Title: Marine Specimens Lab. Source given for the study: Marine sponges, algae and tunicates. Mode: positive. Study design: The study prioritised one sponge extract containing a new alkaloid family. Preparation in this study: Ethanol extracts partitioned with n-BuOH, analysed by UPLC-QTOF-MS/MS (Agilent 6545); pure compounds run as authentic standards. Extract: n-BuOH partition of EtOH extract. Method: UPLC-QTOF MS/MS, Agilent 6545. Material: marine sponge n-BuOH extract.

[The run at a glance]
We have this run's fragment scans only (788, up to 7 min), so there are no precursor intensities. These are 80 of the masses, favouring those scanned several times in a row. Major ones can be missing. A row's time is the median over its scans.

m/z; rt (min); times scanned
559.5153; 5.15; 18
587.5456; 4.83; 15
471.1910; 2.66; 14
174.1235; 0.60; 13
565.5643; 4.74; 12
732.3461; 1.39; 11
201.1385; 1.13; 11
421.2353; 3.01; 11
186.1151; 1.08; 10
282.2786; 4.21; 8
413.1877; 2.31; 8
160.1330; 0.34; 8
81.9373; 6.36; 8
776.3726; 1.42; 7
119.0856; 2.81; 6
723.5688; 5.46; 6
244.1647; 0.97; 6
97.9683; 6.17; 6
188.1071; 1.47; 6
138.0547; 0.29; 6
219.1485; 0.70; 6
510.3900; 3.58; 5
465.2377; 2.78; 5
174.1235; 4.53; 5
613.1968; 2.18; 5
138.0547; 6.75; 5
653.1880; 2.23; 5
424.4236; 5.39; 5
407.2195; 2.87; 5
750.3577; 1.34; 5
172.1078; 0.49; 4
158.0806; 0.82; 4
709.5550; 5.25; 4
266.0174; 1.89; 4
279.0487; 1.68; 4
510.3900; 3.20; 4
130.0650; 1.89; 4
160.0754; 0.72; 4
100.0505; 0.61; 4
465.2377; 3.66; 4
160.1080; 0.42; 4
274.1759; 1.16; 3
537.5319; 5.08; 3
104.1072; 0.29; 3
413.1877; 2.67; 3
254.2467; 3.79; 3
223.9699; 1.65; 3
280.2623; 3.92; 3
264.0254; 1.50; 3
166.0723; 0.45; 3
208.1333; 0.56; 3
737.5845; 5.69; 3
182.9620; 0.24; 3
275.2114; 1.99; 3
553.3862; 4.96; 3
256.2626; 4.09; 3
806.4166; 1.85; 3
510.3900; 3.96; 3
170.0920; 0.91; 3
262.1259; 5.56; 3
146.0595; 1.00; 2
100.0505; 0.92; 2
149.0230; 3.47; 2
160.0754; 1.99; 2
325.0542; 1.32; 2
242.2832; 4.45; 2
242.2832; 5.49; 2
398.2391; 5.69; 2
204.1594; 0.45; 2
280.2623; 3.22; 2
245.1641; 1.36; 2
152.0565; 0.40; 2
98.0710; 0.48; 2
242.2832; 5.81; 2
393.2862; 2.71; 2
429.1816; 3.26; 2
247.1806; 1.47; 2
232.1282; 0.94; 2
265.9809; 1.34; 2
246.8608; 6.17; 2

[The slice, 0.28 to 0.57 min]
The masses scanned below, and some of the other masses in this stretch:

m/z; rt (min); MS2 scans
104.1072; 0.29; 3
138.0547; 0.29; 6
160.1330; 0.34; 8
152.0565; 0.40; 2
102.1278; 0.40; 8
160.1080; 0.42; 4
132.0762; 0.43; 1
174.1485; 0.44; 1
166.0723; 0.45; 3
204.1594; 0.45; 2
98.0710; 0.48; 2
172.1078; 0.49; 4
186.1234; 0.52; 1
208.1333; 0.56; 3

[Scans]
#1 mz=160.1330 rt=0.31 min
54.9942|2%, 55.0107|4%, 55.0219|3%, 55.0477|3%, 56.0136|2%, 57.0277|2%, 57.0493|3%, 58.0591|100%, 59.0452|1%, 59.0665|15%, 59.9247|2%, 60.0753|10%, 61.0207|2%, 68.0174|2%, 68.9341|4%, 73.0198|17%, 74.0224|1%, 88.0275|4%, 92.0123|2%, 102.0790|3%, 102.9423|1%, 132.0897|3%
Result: Tentative composition C8H18NO2+. Some main peaks are unassigned, so the spectrum may be mixed.

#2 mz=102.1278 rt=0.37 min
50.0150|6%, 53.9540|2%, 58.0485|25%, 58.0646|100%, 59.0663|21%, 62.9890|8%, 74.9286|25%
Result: Likely formula C6H15N ([M+H]+, ion C6H16N+). Class: Organonitrogen compounds.
Peak assignments: 58.0646 C3H8N+ loss of C3H8
Structure candidates for C6H15N [M+H]+, most likely first: Triethylamine, CCN(CC)CC (0.35); N,N-dimethylbutylamine, CCCCN(C)C (0.06); 1,3-Dimethylbutylamine, CC(C)CC(C)N (0.05); none of these (0.54)

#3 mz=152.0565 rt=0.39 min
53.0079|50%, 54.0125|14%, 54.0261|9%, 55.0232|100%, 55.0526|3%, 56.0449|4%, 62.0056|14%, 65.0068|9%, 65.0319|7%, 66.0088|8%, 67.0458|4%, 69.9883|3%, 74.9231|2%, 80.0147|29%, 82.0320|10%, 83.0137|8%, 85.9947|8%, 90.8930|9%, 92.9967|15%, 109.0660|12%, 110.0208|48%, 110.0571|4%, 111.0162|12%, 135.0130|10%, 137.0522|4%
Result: Tentative composition C5H6N5O+. This scan alone may not settle the call. Some main peaks are unassigned, so the spectrum may be mixed.

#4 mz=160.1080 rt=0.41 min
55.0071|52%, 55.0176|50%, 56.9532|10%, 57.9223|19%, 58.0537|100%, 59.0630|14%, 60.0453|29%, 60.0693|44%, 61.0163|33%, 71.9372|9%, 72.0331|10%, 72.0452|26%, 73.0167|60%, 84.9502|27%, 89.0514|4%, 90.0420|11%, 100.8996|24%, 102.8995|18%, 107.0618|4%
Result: Likely formula C6H13N3O2 ([M+H]+, ion C6H14N3O2+). This scan alone may not settle the call.
Peak assignments: 72.0452 C3H6NO+ loss of C3H8N2O; 60.0453 C2H6NO+; 55.0176 C3H3O+
Structure candidates for C6H13N3O2 [M+H]+, most likely first: ethyl 3-(diaminomethylideneamino)propanoate, CCOC(=O)CCN=C(N)N (0.19); none of these (0.81)

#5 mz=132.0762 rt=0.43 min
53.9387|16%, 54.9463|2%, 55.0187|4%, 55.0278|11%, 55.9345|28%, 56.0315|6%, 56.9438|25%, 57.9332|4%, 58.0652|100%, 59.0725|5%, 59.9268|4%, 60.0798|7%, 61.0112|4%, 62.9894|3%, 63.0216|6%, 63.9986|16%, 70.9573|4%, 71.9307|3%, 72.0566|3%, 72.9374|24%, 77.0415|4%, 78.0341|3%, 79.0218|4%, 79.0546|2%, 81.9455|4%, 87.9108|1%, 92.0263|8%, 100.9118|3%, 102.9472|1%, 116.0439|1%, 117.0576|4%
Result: Tentative composition C4H10N3O2+.
Peak assignments: 60.0798 C3H10N+ loss of CN2O2; 58.0652 C3H8N+ loss of CH2N2O2; 55.0278 C2H3N2+ loss of C2H7NO2

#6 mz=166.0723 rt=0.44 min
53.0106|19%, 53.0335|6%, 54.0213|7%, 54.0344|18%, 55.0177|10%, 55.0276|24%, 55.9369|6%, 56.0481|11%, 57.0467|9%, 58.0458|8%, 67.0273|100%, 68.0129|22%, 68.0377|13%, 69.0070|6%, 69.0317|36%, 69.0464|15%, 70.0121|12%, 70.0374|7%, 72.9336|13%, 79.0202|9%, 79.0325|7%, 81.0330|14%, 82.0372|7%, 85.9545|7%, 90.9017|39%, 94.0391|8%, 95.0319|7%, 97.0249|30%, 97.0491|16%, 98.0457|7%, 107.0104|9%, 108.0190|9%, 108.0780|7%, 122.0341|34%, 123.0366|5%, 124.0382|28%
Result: Likely formula C6H7N5O ([M+H]+, ion C6H8N5O+). Some main peaks are unassigned, so the spectrum may be mixed.

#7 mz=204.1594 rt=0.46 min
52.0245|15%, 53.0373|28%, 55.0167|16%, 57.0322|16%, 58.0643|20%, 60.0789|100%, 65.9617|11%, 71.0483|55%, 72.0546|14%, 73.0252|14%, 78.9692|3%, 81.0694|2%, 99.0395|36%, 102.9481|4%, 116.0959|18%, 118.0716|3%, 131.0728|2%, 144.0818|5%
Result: Ion formula C10H22NO3+; adduct and structure open. This scan alone may not settle the call. Some main peaks are unassigned, so the spectrum may be mixed.

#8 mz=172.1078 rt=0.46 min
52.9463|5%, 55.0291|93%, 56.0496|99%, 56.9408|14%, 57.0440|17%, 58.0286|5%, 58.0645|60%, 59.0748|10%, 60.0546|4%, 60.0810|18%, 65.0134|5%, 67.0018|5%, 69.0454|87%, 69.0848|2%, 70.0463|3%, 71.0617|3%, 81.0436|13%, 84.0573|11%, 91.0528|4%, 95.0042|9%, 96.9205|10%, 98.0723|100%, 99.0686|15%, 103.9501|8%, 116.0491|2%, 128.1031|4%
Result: Likely formula C7H13N3O2 ([M+H]+, ion C7H14N3O2+).
Peak assignments: 81.0436 C4H5N2+ loss of C3H9NO2; 69.0454 C3H5N2+; 65.0134 C3HN2+; 60.0810 C3H10N+; 58.0645 C3H8N+; 58.0286 C2H4NO+; 57.0440 C2H5N2+; 56.0496 C3H6N+; 55.0291 C2H3N2+
Structure candidates for C7H13N3O2 [M+H]+, most likely first: CCOC(=O)CN1CCN=C1N (in silico) (0.13); none of these (0.87)

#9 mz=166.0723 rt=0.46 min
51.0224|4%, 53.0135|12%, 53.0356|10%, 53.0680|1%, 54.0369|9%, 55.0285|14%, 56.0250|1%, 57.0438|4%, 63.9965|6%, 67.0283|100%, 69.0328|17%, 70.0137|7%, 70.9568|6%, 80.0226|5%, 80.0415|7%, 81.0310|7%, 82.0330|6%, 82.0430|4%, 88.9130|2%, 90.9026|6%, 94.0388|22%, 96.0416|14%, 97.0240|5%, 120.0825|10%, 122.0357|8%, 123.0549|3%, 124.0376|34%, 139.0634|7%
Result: Likely formula C6H7N5O ([M+H]+, ion C6H8N5O+).
Peak assignments: 122.0357 C5H4N3O+ loss of CH4N2; 94.0388 C4H4N3+ loss of C2H4N2O; 67.0283 C3H3N2+ loss of C3H5N3O; 57.0438 C2H5N2+; 55.0285 C2H3N2+; 53.0135 C2HN2+
Structure candidates for C6H7N5O [M+H]+, most likely first: 6-amino-7-methyl-8,9-dihydro-7H-purin-8-one, Cn1c(=O)[nH]c2ncnc(N)c21 (0.20); 7-methoxypurin-6-amine, COn1cnc2ncnc(N)c21 (0.06); 1-Methylguanine, Cn1c(N)nc2nc[nH]c2c1=O (0.05); none of these (0.69)

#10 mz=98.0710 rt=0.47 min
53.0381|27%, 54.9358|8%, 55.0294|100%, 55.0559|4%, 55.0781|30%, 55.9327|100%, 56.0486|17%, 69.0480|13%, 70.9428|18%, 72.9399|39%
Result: Likely formula C4H7N3 ([M+H]+, ion C4H8N3+). Some main peaks are unassigned, so the spectrum may be mixed.

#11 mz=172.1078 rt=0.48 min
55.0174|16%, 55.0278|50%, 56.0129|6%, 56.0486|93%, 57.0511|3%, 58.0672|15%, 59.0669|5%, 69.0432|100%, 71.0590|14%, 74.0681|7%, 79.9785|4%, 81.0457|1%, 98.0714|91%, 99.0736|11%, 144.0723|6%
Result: Likely formula C7H13N3O2 ([M+H]+, ion C7H14N3O2+).
Peak assignments: 98.0714 C4H8N3+ loss of C3H6O2; 71.0590 C3H7N2+; 69.0432 C3H5N2+; 56.0486 C3H6N+; 56.0129 C2H2NO+; 55.0278 C2H3N2+; 55.0174 C3H3O+
Structure candidates for C7H13N3O2 [M+H]+, most likely first: CCOC(=O)CN1CCN=C1N (in silico) (0.13); none of these (0.87)

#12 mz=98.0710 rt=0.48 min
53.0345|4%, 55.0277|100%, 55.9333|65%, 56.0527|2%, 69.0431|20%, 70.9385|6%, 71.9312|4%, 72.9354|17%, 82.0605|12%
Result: Likely formula C4H7N3 ([M+H]+, ion C4H8N3+).
Peak assignments: 69.0431 C3H5N2+ loss of CH3N; 55.0277 C2H3N2+ loss of C2H5N

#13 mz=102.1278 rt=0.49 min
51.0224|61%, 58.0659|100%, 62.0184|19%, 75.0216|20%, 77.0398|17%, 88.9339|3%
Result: Likely formula C6H15N ([M+H]+, ion C6H16N+).

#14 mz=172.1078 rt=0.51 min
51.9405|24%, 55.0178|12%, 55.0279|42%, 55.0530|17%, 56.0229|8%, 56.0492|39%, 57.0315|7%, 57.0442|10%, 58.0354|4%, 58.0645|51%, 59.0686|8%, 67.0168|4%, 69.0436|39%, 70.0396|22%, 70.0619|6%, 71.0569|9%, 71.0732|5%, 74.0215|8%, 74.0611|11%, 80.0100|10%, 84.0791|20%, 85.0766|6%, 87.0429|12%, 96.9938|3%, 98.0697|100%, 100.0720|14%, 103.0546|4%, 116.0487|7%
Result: Likely formula C7H13N3O2 ([M+H]+, ion C7H14N3O2+).
Peak assignments: 98.0697 C4H8N3+ loss of C3H6O2; 87.0429 C4H7O2+ loss of C3H7N3; 85.0766 C4H9N2+ loss of C3H5NO2; 74.0611 C3H8NO+ loss of C4H6N2O; 69.0436 C3H5N2+; 58.0645 C3H8N+; 57.0442 C2H5N2+; 56.0492 C3H6N+; 55.0530 C4H7+; 55.0279 C2H3N2+; 55.0178 C3H3O+
Structure candidates for C7H13N3O2 [M+H]+, most likely first: methyl 3-(5-amino-3,4-dihydropyrazol-2-yl)propanoate, COC(=O)CCN1CCC(N)=N1 (0.18); 1-[(3-methyl-1,2-dihydrotriazol-5-yl)methoxy]propan-2-one, CC(=O)COCC1=CN(C)NN1 (0.05); CCOC(=O)CN1CCN=C1N (in silico) (0.04); none of these (0.73)

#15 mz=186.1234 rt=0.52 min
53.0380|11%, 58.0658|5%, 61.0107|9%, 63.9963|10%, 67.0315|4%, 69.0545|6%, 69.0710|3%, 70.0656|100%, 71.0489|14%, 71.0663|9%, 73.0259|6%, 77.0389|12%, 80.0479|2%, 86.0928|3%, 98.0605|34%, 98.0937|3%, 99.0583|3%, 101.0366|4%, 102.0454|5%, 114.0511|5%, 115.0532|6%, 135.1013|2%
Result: Likely formula C8H15N3O2 ([M+H]+, ion C8H16N3O2+).
Peak assignments: 98.0605 C5H8NO+ loss of C3H8N2O; 77.0389 C6H5+; 71.0489 C4H7O+; 70.0656 C4H8N+; 58.0658 C3H8N+; 53.0380 C4H5+

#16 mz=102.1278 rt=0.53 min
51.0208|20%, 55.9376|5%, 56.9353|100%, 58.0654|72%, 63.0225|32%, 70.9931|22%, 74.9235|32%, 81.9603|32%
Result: Likely formula C6H15N ([M+H]+, ion C6H16N+). Some main peaks are unassigned, so the spectrum may be mixed.

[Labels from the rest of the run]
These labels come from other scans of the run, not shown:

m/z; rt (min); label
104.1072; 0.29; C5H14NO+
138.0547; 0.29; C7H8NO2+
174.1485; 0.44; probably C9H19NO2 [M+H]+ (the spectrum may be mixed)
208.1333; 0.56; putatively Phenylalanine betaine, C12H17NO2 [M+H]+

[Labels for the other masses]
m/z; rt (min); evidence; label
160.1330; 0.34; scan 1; tentatively C8H18NO2+ (the spectrum may be mixed)
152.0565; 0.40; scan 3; tentatively C5H6N5O+ (the spectrum may be mixed)
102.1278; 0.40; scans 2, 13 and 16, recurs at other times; probably C6H15N [M+H]+ (perhaps background, or a peak's tail)
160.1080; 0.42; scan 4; probably C6H13N3O2 [M+H]+
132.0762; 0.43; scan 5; tentatively C4H10N3O2+
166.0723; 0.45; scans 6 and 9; probably C6H7N5O [M+H]+ (the spectrum may be mixed)
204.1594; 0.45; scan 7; probably C10H22NO3+ (the spectrum may be mixed)
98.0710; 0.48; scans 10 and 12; probably C4H7N3 [M+H]+ (the spectrum may be mixed)
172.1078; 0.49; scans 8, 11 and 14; probably C7H13N3O2 [M+H]+
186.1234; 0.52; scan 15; probably C8H15N3O2 [M+H]+